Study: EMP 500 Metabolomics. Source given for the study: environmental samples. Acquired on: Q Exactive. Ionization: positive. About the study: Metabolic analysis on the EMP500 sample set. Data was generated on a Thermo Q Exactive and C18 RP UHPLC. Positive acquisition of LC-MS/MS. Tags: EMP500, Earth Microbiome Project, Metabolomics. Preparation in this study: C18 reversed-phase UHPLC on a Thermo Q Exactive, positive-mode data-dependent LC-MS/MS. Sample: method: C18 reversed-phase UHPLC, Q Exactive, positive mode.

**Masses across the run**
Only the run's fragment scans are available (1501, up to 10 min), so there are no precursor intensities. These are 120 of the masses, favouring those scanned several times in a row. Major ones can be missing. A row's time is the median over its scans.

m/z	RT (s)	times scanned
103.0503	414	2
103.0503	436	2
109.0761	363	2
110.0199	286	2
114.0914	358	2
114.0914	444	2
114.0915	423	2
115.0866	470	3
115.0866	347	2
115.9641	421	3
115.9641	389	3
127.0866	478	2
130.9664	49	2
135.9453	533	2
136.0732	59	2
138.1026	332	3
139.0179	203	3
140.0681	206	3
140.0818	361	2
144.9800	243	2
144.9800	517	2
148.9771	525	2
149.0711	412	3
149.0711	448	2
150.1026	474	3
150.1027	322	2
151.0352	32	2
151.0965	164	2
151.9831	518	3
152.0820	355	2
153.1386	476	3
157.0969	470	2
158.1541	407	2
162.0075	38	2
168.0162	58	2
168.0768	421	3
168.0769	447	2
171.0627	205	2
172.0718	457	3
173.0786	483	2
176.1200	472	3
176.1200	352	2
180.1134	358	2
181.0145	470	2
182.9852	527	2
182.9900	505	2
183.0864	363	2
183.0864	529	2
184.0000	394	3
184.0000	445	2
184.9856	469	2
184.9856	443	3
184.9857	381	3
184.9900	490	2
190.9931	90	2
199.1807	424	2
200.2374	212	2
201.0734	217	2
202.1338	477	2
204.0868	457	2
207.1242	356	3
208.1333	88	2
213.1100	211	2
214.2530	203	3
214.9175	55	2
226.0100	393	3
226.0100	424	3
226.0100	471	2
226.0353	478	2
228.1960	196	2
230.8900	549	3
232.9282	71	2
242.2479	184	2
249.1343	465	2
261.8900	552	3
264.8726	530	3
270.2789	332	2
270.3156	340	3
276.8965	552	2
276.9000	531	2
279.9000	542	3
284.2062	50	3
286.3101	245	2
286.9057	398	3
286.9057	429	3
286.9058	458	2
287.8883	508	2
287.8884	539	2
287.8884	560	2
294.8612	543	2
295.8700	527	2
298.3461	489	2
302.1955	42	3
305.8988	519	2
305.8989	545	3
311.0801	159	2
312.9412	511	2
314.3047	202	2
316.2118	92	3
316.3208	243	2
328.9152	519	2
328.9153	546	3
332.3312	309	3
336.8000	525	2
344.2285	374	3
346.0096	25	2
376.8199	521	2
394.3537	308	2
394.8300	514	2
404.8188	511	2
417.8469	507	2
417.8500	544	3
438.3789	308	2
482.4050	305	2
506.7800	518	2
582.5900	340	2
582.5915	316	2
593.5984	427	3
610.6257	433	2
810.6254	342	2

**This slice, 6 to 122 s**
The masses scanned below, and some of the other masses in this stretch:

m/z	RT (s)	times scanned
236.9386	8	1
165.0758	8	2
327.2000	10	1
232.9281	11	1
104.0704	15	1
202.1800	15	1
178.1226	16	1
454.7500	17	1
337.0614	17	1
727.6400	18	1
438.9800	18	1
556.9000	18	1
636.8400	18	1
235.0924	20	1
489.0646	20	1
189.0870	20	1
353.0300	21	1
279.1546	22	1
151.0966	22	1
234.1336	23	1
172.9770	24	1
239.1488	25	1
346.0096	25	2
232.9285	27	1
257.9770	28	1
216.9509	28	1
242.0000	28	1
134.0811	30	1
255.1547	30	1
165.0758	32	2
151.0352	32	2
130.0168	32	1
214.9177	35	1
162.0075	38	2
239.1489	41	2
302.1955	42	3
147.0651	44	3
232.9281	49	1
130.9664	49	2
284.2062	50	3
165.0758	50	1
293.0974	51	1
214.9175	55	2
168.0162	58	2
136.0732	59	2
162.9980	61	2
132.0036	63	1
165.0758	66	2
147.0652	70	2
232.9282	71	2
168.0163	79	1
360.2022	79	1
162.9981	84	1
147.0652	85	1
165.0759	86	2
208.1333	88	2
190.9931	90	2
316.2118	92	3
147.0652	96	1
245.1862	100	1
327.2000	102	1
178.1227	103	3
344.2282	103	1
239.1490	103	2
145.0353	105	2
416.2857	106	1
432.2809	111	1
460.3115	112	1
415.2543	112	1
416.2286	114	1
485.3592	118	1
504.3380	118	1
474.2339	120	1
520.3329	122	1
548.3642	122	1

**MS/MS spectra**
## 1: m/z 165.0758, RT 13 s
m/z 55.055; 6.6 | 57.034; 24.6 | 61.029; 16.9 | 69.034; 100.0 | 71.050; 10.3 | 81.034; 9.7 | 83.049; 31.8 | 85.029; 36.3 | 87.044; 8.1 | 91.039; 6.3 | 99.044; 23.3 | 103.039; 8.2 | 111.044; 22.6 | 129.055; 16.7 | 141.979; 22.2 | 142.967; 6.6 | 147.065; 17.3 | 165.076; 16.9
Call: Composition C6H13O5+; not identified further. Estimated probability 1.00. Class: Organooxygen compounds.
Assigned peaks: 165.076 = precursor; 147.065 = C6H11O4+ (loss of H2O); 129.055 = C6H9O3+ (loss of 2 H2O); 111.044 = C6H7O2+ (loss of 3 H2O); 103.039 = C4H7O3+ (loss of C2H6O2); 99.044 = C5H7O2+; 91.039 = C3H7O3+ (loss of C3H6O2); 87.044 = C4H7O2+ (loss of C2H6O3); 85.029 = C4H5O2+; 83.049 = C5H7O+; 81.034 = C5H5O+; 71.050 = C4H7O+ (loss of C2H6O4); 69.034 = C4H5O+; 61.029 = C2H5O2+; 57.034 = C3H5O+; 55.055 = C4H7+

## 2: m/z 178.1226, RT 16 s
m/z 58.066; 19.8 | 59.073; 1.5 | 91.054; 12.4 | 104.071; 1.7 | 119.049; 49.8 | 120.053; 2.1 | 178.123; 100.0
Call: Composition C11H16NO+; not identified further. Estimated probability 1.00. Class: Benzene and substituted derivatives.
Assigned peaks: 178.123 = precursor; 119.049 = C8H7O+ (loss of C3H9N); 91.054 = C7H7+ (loss of C4H9NO); 58.066 = C3H8N+
Ranked candidates for C11H16NO [M]+: (3-formylphenyl)methyl-trimethylazanium, C[N+](C)(C)Cc1cccc(C=O)c1: 0.23; (2-formylphenyl)methyl-trimethylazanium, C[N+](C)(C)Cc1ccccc1C=O: 0.23; trimethyl(phenacyl)azanium, C[N+](C)(C)CC(=O)c1ccccc1: 0.16; (4-formylphenyl)methyl-trimethylazanium, C[N+](C)(C)Cc1ccc(C=O)cc1: 0.04; none of these: 0.34

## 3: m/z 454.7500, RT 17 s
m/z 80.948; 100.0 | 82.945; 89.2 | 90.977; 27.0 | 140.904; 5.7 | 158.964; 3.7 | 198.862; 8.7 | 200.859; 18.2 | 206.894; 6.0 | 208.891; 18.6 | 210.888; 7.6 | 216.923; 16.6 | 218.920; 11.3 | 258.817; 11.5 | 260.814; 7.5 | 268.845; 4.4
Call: Likely inorganic or metal-containing ion. Estimated probability 0.65.

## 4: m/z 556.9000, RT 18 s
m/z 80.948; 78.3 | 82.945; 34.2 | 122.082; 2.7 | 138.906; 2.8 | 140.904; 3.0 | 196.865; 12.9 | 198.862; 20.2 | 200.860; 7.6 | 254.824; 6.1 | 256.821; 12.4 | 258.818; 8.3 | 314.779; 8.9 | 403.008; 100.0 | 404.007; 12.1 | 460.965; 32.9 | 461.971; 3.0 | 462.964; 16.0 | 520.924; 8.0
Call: Likely inorganic or metal-containing ion. Estimated probability 0.65.

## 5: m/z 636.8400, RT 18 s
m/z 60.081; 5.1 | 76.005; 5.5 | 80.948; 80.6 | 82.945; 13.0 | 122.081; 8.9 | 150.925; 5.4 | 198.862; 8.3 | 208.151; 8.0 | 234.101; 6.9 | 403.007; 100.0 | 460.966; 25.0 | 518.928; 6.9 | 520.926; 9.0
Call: Likely inorganic or metal-containing ion. Estimated probability 0.80.

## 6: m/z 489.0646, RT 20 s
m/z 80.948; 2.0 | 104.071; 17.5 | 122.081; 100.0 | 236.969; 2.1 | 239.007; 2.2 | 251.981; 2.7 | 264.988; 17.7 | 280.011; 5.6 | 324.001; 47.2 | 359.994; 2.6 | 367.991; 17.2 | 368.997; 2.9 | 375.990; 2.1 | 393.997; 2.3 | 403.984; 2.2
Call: Fragments with one fitting formula: 122.081 C4H12NO3+, 104.071 C4H10NO2+. Formula: undetermined. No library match.

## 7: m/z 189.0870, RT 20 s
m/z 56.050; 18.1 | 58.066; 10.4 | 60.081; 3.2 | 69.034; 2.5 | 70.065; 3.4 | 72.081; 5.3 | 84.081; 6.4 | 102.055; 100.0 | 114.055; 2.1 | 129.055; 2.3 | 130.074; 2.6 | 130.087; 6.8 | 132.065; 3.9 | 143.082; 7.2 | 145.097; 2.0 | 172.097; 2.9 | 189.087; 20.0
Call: Composition C7H13N2O4+; not identified further. Possibly formed in the source. Estimated probability 1.00.
Assigned peaks: 189.087 = precursor; 143.082 = C6H11N2O2+ (loss of CH2O2); 130.087 = C6H12NO2+ (loss of CHNO2); 102.055 = C4H8NO2+ (loss of C3H5NO2); 84.081 = C5H10N+; 72.081 = C4H10N+; 58.066 = C3H8N+; 56.050 = C3H6N+

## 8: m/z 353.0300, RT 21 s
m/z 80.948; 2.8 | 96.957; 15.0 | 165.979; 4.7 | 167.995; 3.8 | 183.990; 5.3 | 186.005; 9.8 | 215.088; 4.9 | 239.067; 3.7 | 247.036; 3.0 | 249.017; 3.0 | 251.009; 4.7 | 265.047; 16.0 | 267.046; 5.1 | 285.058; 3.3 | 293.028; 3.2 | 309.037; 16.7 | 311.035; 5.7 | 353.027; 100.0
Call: Reads as calcium adduct ion (CaC13H12N3O5Na+). This scan alone may not settle the call. Estimated probability 0.69.

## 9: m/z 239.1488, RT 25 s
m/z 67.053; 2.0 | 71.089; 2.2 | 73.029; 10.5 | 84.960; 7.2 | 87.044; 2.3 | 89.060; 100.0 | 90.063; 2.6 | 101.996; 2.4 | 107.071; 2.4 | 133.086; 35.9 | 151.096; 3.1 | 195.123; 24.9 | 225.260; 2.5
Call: Composition C10H23O6+; not identified further. Estimated probability 1.00. Class: Organooxygen compounds.
Assigned peaks: 195.123 = C8H19O5+ (loss of C2H4O); 133.086 = C6H13O3+; 89.060 = C4H9O2+; 73.029 = C3H5O2+

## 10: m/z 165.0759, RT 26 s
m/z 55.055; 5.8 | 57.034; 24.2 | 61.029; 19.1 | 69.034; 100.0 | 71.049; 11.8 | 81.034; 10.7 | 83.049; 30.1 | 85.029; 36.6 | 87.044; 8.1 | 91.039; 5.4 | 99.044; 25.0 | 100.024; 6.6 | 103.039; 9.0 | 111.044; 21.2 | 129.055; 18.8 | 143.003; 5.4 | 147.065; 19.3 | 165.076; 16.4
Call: Composition C6H13O5+; not identified further. Estimated probability 1.00. Class: Organooxygen compounds.
Assigned peaks: 165.076 = precursor; 147.065 = C6H11O4+ (loss of H2O); 129.055 = C6H9O3+ (loss of 2 H2O); 111.044 = C6H7O2+ (loss of 3 H2O); 103.039 = C4H7O3+ (loss of C2H6O2); 99.044 = C5H7O2+; 91.039 = C3H7O3+ (loss of C3H6O2); 87.044 = C4H7O2+ (loss of C2H6O3); 85.029 = C4H5O2+; 83.049 = C5H7O+; 81.034 = C5H5O+; 71.049 = C4H7O+ (loss of C2H6O4); 69.034 = C4H5O+; 61.029 = C2H5O2+; 57.034 = C3H5O+; 55.055 = C4H7+

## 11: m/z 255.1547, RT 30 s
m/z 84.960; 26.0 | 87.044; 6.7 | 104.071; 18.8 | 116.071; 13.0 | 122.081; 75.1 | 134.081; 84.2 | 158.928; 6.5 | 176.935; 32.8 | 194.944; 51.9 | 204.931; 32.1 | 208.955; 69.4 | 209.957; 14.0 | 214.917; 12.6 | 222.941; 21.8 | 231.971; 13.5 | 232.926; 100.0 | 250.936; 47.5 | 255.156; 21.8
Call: Tentative composition C9H23N2O6+. This scan alone may not settle the call. Much of the strong signal is not assigned to this ion.

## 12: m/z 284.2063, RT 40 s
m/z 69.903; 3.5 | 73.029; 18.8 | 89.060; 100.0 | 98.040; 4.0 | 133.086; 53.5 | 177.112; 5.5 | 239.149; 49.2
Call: Ion C12H30NO6+, likely [M+NH4]+ of C12H26O6; structure open. Estimated probability 0.91. Class: Organooxygen compounds.
Assigned peaks: 239.149 = C10H23O6+ (loss of C2H7N); 133.086 = C6H13O3+; 89.060 = C4H9O2+; 73.029 = C3H5O2+
Ranked candidates for C12H26O6 [M+NH4]+: 3,6,9,12,15-Pentaoxaheptadecan-1-ol, CCOCCOCCOCCOCCOCCO: 0.54; none of these: 0.46

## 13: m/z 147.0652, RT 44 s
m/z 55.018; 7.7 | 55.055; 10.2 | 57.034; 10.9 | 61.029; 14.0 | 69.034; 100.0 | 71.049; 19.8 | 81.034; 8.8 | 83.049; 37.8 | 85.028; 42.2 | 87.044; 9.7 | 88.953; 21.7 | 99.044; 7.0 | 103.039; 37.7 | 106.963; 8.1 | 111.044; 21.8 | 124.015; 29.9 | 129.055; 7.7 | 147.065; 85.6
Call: Composition C6H11O4+; not identified further. Possibly formed in the source. Estimated probability 1.00.
Assigned peaks: 147.065 = precursor; 129.055 = C6H9O3+ (loss of H2O); 111.044 = C6H7O2+ (loss of 2 H2O); 103.039 = C4H7O3+ (loss of C2H4O); 99.044 = C5H7O2+ (loss of CH4O2); 87.044 = C4H7O2+ (loss of C2H4O2); 85.028 = C4H5O2+ (loss of C2H6O2); 83.049 = C5H7O+ (loss of CH2O2 + H2O); 81.034 = C5H5O+; 71.049 = C4H7O+ (loss of C2H4O3); 69.034 = C4H5O+ (loss of C2H6O3); 61.029 = C2H5O2+ (loss of C4H6O2); 57.034 = C3H5O+ (loss of C3H6O3); 55.055 = C4H7+ (loss of C2H4O4); 55.018 = C3H3O+ (loss of C3H8O3)

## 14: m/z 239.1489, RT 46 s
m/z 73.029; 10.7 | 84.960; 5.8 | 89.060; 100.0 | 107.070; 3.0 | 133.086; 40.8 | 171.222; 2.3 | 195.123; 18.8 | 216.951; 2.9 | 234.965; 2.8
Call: Composition C10H23O6+; not identified further. Estimated probability 1.00. Class: Organooxygen compounds. Possibly formed in the source.
Assigned peaks: 195.123 = C8H19O5+ (loss of C2H4O); 133.086 = C6H13O3+; 89.060 = C4H9O2+; 73.029 = C3H5O2+

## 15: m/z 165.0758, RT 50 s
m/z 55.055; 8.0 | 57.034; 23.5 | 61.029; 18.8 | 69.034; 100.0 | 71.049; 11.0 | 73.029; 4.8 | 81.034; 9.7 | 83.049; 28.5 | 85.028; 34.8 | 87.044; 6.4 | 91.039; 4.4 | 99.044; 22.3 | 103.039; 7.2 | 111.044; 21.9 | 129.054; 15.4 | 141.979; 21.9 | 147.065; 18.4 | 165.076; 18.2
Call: Composition C6H13O5+; not identified further. Estimated probability 1.00.
Assigned peaks: 165.076 = precursor; 147.065 = C6H11O4+ (loss of H2O); 129.054 = C6H9O3+ (loss of 2 H2O); 111.044 = C6H7O2+ (loss of 3 H2O); 103.039 = C4H7O3+ (loss of C2H6O2); 99.044 = C5H7O2+; 91.039 = C3H7O3+ (loss of C3H6O2); 87.044 = C4H7O2+ (loss of C2H6O3); 85.028 = C4H5O2+; 83.049 = C5H7O+; 81.034 = C5H5O+; 73.029 = C3H5O2+ (loss of C3H8O3); 71.049 = C4H7O+ (loss of C2H6O4); 69.034 = C4H5O+; 61.029 = C2H5O2+; 57.034 = C3H5O+; 55.055 = C4H7+

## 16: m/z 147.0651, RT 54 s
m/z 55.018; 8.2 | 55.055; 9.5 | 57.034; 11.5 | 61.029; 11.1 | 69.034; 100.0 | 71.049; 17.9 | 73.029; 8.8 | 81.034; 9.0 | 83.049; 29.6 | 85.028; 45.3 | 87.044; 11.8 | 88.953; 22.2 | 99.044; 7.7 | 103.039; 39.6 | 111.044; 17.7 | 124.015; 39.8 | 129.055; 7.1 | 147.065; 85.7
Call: Composition C6H11O4+; not identified further. Possibly formed in the source. Estimated probability 1.00.
Assigned peaks: 147.065 = precursor; 129.055 = C6H9O3+ (loss of H2O); 111.044 = C6H7O2+ (loss of 2 H2O); 103.039 = C4H7O3+ (loss of C2H4O); 99.044 = C5H7O2+ (loss of CH4O2); 87.044 = C4H7O2+ (loss of C2H4O2); 85.028 = C4H5O2+ (loss of C2H6O2); 83.049 = C5H7O+ (loss of CH2O2 + H2O); 81.034 = C5H5O+; 73.029 = C3H5O2+ (loss of C3H6O2); 71.049 = C4H7O+ (loss of C2H4O3); 69.034 = C4H5O+ (loss of C2H6O3); 61.029 = C2H5O2+ (loss of C4H6O2); 57.034 = C3H5O+ (loss of C3H6O3); 55.055 = C4H7+ (loss of C2H4O4); 55.018 = C3H3O+ (loss of C3H8O3)

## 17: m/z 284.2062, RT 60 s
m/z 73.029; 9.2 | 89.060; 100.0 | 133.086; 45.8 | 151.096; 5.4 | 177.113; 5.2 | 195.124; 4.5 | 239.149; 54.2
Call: Ion C12H30NO6+, likely [M+NH4]+ of C12H26O6; structure open. Estimated probability 0.92. Class: Organooxygen compounds.
Assigned peaks: 239.149 = C10H23O6+ (loss of C2H7N); 195.124 = C8H19O5+ (loss of C4H11NO); 151.096 = C6H15O4+; 133.086 = C6H13O3+; 89.060 = C4H9O2+; 73.029 = C3H5O2+
Ranked candidates for C12H26O6 [M+NH4]+: 3,6,9,12,15-Pentaoxaheptadecan-1-ol, CCOCCOCCOCCOCCOCCO: 0.54; none of these: 0.46

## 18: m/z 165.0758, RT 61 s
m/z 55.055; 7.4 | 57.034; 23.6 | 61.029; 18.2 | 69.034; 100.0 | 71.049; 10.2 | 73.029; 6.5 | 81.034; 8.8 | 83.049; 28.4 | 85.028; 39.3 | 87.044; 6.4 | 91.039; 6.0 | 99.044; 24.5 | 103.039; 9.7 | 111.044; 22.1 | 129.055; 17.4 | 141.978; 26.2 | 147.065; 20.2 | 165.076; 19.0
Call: Composition C6H13O5+; not identified further. Estimated probability 1.00. Class: Organooxygen compounds.
Assigned peaks: 165.076 = precursor; 147.065 = C6H11O4+ (loss of H2O); 129.055 = C6H9O3+ (loss of 2 H2O); 111.044 = C6H7O2+ (loss of 3 H2O); 103.039 = C4H7O3+ (loss of C2H6O2); 99.044 = C5H7O2+; 91.039 = C3H7O3+ (loss of C3H6O2); 87.044 = C4H7O2+ (loss of C2H6O3); 85.028 = C4H5O2+; 83.049 = C5H7O+; 81.034 = C5H5O+; 73.029 = C3H5O2+ (loss of C3H8O3); 71.049 = C4H7O+ (loss of C2H6O4); 69.034 = C4H5O+; 61.029 = C2H5O2+; 57.034 = C3H5O+; 55.055 = C4H7+

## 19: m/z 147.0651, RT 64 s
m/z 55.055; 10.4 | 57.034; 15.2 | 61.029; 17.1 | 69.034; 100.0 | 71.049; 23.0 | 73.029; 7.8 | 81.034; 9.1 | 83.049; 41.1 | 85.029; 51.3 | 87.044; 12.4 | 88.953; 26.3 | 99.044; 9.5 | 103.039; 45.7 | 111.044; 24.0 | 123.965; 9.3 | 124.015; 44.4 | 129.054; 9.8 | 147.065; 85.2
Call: Composition C6H11O4+; not identified further. Possibly formed in the source. Estimated probability 1.00.
Assigned peaks: 147.065 = precursor; 129.054 = C6H9O3+ (loss of H2O); 111.044 = C6H7O2+ (loss of 2 H2O); 103.039 = C4H7O3+ (loss of C2H4O); 99.044 = C5H7O2+ (loss of CH4O2); 87.044 = C4H7O2+ (loss of C2H4O2); 85.029 = C4H5O2+ (loss of C2H6O2); 83.049 = C5H7O+ (loss of CH2O2 + H2O); 81.034 = C5H5O+; 73.029 = C3H5O2+ (loss of C3H6O2); 71.049 = C4H7O+ (loss of C2H4O3); 69.034 = C4H5O+ (loss of C2H6O3); 61.029 = C2H5O2+ (loss of C4H6O2); 57.034 = C3H5O+ (loss of C3H6O3); 55.055 = C4H7+ (loss of C2H4O4)

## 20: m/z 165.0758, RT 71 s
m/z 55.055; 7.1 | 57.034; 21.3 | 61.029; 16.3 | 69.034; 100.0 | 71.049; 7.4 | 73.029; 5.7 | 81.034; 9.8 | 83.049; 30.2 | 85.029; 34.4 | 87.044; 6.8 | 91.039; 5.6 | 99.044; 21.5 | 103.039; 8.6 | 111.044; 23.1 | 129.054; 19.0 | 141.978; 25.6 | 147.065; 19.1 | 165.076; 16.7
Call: Composition C6H13O5+; not identified further. Estimated probability 1.00.
Assigned peaks: 165.076 = precursor; 147.065 = C6H11O4+ (loss of H2O); 129.054 = C6H9O3+ (loss of 2 H2O); 111.044 = C6H7O2+ (loss of 3 H2O); 103.039 = C4H7O3+ (loss of C2H6O2); 99.044 = C5H7O2+; 91.039 = C3H7O3+ (loss of C3H6O2); 87.044 = C4H7O2+ (loss of C2H6O3); 85.029 = C4H5O2+; 83.049 = C5H7O+; 81.034 = C5H5O+; 73.029 = C3H5O2+ (loss of C3H8O3); 71.049 = C4H7O+ (loss of C2H6O4); 69.034 = C4H5O+; 61.029 = C2H5O2+; 57.034 = C3H5O+; 55.055 = C4H7+

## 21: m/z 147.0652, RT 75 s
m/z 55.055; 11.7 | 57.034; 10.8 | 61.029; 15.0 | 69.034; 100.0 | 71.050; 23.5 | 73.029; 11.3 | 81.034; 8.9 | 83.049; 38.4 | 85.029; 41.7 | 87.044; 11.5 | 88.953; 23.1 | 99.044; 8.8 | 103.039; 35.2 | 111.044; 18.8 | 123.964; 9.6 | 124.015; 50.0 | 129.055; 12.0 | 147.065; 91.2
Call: Composition C6H11O4+; not identified further. Possibly formed in the source. Estimated probability 1.00.
Assigned peaks: 147.065 = precursor; 129.055 = C6H9O3+ (loss of H2O); 111.044 = C6H7O2+ (loss of 2 H2O); 103.039 = C4H7O3+ (loss of C2H4O); 99.044 = C5H7O2+ (loss of CH4O2); 87.044 = C4H7O2+ (loss of C2H4O2); 85.029 = C4H5O2+ (loss of C2H6O2); 83.049 = C5H7O+ (loss of CH2O2 + H2O); 81.034 = C5H5O+; 73.029 = C3H5O2+ (loss of C3H6O2); 71.050 = C4H7O+ (loss of C2H4O3); 69.034 = C4H5O+ (loss of C2H6O3); 61.029 = C2H5O2+ (loss of C4H6O2); 57.034 = C3H5O+ (loss of C3H6O3); 55.055 = C4H7+ (loss of C2H4O4)

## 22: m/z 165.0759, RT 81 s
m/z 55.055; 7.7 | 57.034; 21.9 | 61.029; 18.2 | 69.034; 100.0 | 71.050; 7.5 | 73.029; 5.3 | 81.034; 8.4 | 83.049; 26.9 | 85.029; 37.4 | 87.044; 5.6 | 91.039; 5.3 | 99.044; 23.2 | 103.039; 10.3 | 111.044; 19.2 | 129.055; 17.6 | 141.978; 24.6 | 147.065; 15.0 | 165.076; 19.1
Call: Composition C6H13O5+; not identified further. Estimated probability 1.00.
Assigned peaks: 165.076 = precursor; 147.065 = C6H11O4+ (loss of H2O); 129.055 = C6H9O3+ (loss of 2 H2O); 111.044 = C6H7O2+ (loss of 3 H2O); 103.039 = C4H7O3+ (loss of C2H6O2); 99.044 = C5H7O2+; 91.039 = C3H7O3+ (loss of C3H6O2); 87.044 = C4H7O2+ (loss of C2H6O3); 85.029 = C4H5O2+; 83.049 = C5H7O+; 81.034 = C5H5O+; 73.029 = C3H5O2+ (loss of C3H8O3); 71.050 = C4H7O+ (loss of C2H6O4); 69.034 = C4H5O+; 61.029 = C2H5O2+; 57.034 = C3H5O+; 55.055 = C4H7+

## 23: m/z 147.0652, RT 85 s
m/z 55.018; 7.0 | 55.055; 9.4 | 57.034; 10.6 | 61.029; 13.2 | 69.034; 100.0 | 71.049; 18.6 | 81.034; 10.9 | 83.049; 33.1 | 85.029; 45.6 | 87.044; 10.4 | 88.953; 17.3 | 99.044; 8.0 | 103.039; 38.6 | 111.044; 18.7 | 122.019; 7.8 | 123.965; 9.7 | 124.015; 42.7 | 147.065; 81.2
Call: Composition C6H11O4+; not identified further. Possibly formed in the source. Estimated probability 1.00.
Assigned peaks: 147.065 = precursor; 111.044 = C6H7O2+ (loss of 2 H2O); 103.039 = C4H7O3+ (loss of C2H4O); 99.044 = C5H7O2+ (loss of CH4O2); 87.044 = C4H7O2+ (loss of C2H4O2); 85.029 = C4H5O2+ (loss of C2H6O2); 83.049 = C5H7O+ (loss of CH2O2 + H2O); 81.034 = C5H5O+; 71.049 = C4H7O+ (loss of C2H4O3); 69.034 = C4H5O+ (loss of C2H6O3); 61.029 = C2H5O2+ (loss of C4H6O2); 57.034 = C3H5O+ (loss of C3H6O3); 55.055 = C4H7+ (loss of C2H4O4); 55.018 = C3H3O+ (loss of C3H8O3)

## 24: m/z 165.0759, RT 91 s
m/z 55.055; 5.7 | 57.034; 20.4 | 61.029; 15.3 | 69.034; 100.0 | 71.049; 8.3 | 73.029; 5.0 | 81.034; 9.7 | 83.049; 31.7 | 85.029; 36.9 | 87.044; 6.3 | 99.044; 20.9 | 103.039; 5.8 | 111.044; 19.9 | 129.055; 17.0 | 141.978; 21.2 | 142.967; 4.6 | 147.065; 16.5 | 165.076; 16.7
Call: Composition C6H13O5+; not identified further. Estimated probability 1.00. Class: Organooxygen compounds.
Assigned peaks: 165.076 = precursor; 147.065 = C6H11O4+ (loss of H2O); 129.055 = C6H9O3+ (loss of 2 H2O); 111.044 = C6H7O2+ (loss of 3 H2O); 103.039 = C4H7O3+ (loss of C2H6O2); 99.044 = C5H7O2+; 87.044 = C4H7O2+ (loss of C2H6O3); 85.029 = C4H5O2+; 83.049 = C5H7O+; 81.034 = C5H5O+; 73.029 = C3H5O2+ (loss of C3H8O3); 71.049 = C4H7O+ (loss of C2H6O4); 69.034 = C4H5O+; 61.029 = C2H5O2+; 57.034 = C3H5O+; 55.055 = C4H7+

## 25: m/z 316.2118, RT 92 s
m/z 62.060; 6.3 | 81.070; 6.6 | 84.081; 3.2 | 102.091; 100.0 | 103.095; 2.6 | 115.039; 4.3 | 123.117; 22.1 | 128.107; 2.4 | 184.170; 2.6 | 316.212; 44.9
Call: Ion C16H30NO5+, likely [M+H]+ of C16H29NO5; structure open. Estimated probability 0.91. Class: Fatty Acyls.
Assigned peaks: 316.212 = precursor; 123.117 = C9H15+; 115.039 = C5H7O3+; 102.091 = C5H12NO+; 81.070 = C6H9+; 62.060 = C2H8NO+
Ranked candidates for C16H29NO5 [M+H]+: COC(=O)CCC(=O)OCCN1C(C)(C)CC(O)CC1(C)C: 0.11; CC1(C)CC(OC(=O)CCCC(=O)O)CC(C)(C)N1CCO (in silico): 0.03; COC(=O)CCC(=O)OC1CC(C)(C)N(CCO)C(C)(C)C1 (in silico): 0.03; none of these: 0.83

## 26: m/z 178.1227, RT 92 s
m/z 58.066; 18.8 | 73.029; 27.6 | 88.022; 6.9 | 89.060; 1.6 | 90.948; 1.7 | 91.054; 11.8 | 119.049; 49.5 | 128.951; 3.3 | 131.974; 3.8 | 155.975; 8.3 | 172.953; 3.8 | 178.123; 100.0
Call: Composition C11H16NO+; not identified further. Estimated probability 1.00.
Assigned peaks: 178.123 = precursor; 119.049 = C8H7O+ (loss of C3H9N); 91.054 = C7H7+ (loss of C4H9NO); 58.066 = C3H8N+
Ranked candidates for C11H16NO [M]+: trimethyl(phenacyl)azanium, C[N+](C)(C)CC(=O)c1ccccc1: 0.40; (2-formylphenyl)methyl-trimethylazanium, C[N+](C)(C)Cc1ccccc1C=O: 0.14; (3-formylphenyl)methyl-trimethylazanium, C[N+](C)(C)Cc1cccc(C=O)c1: 0.10; (4-formylphenyl)methyl-trimethylazanium, C[N+](C)(C)Cc1ccc(C=O)cc1: 0.03; none of these: 0.33

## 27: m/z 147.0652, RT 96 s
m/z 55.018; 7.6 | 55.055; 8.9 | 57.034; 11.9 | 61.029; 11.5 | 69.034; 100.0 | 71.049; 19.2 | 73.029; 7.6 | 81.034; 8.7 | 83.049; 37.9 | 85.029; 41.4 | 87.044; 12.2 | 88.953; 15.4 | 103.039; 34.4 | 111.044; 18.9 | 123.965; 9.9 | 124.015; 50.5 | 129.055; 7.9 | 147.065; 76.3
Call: Composition C6H11O4+; not identified further. Possibly formed in the source. Estimated probability 1.00.
Assigned peaks: 147.065 = precursor; 129.055 = C6H9O3+ (loss of H2O); 111.044 = C6H7O2+ (loss of 2 H2O); 103.039 = C4H7O3+ (loss of C2H4O); 87.044 = C4H7O2+ (loss of C2H4O2); 85.029 = C4H5O2+ (loss of C2H6O2); 83.049 = C5H7O+ (loss of CH2O2 + H2O); 81.034 = C5H5O+; 73.029 = C3H5O2+ (loss of C3H6O2); 71.049 = C4H7O+ (loss of C2H4O3); 69.034 = C4H5O+ (loss of C2H6O3); 61.029 = C2H5O2+ (loss of C4H6O2); 57.034 = C3H5O+ (loss of C3H6O3); 55.055 = C4H7+ (loss of C2H4O4); 55.018 = C3H3O+ (loss of C3H8O3)

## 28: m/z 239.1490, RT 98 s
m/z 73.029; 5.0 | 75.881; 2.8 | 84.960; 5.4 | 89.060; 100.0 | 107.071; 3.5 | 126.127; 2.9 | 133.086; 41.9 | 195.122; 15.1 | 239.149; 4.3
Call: Composition C10H23O6+; not identified further. Estimated probability 1.00. Class: Organooxygen compounds.
Assigned peaks: 239.149 = precursor; 195.122 = C8H19O5+ (loss of C2H4O); 133.086 = C6H13O3+; 89.060 = C4H9O2+; 73.029 = C3H5O2+

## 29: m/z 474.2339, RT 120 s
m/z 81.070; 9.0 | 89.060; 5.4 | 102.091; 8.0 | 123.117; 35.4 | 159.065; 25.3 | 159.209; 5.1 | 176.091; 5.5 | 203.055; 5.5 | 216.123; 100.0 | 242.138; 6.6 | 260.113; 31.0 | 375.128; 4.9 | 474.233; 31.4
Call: Tentative composition C22H36NO10+. Estimated probability 0.50.
Assigned peaks: 474.233 = precursor; 375.128 = C16H23O10+ (loss of C6H13N); 260.113 = C11H18NO6+; 242.138 = C12H20NO4+; 216.123 = C10H18NO4+; 203.055 = C8H11O6+; 176.091 = C7H14NO4+; 159.065 = C7H11O4+; 123.117 = C9H15+; 102.091 = C5H12NO+; 89.060 = C4H9O2+; 81.070 = C6H9+

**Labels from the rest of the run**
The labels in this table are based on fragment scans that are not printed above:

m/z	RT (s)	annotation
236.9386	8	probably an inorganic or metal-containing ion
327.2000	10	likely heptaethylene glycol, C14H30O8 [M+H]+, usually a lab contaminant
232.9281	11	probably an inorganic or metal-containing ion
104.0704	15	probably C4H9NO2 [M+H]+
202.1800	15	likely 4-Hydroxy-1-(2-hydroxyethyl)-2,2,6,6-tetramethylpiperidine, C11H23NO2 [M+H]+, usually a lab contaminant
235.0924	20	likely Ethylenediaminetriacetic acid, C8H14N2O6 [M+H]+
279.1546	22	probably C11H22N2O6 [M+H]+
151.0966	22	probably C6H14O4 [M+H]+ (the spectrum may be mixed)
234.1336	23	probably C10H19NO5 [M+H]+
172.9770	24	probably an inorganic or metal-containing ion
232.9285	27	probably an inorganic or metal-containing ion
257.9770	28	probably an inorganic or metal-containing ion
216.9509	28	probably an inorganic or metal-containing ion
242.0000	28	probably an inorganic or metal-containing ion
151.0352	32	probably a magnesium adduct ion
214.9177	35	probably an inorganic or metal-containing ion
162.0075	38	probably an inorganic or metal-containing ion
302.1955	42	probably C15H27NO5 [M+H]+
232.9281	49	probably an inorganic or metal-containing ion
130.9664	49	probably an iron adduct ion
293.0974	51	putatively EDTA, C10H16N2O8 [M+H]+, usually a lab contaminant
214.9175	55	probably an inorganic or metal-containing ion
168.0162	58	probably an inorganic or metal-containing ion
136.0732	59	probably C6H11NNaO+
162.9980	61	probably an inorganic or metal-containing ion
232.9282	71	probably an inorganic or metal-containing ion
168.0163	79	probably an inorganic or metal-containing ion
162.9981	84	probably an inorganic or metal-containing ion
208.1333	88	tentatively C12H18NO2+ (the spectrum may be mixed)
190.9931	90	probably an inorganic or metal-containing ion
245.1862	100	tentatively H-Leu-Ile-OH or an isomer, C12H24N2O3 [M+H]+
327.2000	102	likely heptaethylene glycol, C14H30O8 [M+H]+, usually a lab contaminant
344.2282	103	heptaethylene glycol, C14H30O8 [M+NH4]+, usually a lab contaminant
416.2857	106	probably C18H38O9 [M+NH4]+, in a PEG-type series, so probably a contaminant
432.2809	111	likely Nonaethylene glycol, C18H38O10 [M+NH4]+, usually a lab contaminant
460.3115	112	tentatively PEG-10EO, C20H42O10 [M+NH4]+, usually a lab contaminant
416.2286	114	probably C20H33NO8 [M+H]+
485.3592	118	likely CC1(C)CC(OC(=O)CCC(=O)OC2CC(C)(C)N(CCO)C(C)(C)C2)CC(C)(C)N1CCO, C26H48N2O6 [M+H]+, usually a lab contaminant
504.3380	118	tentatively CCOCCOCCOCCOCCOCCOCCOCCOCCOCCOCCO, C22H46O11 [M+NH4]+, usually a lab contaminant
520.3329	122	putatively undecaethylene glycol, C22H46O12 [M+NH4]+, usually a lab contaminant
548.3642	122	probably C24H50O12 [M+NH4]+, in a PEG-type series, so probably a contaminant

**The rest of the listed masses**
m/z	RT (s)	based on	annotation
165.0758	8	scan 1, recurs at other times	C6H13O5+ (perhaps background, or a peak's tail)
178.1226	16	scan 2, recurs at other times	C11H16NO+ (perhaps background, or a peak's tail)
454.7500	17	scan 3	probably an inorganic or metal-containing ion
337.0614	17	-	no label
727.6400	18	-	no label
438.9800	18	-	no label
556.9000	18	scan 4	probably an inorganic or metal-containing ion
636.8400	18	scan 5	probably an inorganic or metal-containing ion
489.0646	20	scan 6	no label
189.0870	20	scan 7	C7H13N2O4+
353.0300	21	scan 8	probably a calcium adduct ion
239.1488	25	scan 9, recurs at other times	C10H23O6+ (perhaps background, or a peak's tail)
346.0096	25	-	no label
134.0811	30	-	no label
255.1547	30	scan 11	tentatively C9H23N2O6+ (the spectrum may be mixed)
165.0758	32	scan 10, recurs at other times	C6H13O5+ (perhaps background, or a peak's tail)
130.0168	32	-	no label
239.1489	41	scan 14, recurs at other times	C10H23O6+ (perhaps background, or a peak's tail)
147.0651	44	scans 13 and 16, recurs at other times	C6H11O4+ (perhaps background, or a peak's tail)
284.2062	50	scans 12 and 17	probably C12H26O6 [M+NH4]+
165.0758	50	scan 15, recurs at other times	C6H13O5+ (perhaps background, or a peak's tail)
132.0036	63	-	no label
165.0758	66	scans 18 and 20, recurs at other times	C6H13O5+ (perhaps background, or a peak's tail)
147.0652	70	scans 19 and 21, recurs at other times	C6H11O4+ (perhaps background, or a peak's tail)
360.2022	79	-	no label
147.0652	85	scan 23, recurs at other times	C6H11O4+ (perhaps background, or a peak's tail)
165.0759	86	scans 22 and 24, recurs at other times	C6H13O5+ (perhaps background, or a peak's tail)
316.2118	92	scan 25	probably C16H29NO5 [M+H]+
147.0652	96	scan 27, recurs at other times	C6H11O4+ (perhaps background, or a peak's tail)
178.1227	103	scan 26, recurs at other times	C11H16NO+ (perhaps background, or a peak's tail)
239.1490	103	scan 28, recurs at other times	C10H23O6+ (perhaps background, or a peak's tail)
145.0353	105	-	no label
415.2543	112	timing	probably [M+H]+ of the molecule that gives 432.2809 (likely Nonaethylene glycol), usually a lab contaminant
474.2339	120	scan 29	tentatively C22H36NO10+

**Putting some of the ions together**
- At 111 s, 2 masses probably come from one molecule, likely Nonaethylene glycol (C18H38O10), usually a lab contaminant: 432.2809 [M+NH4]+ and 415.2543 [M+H]+.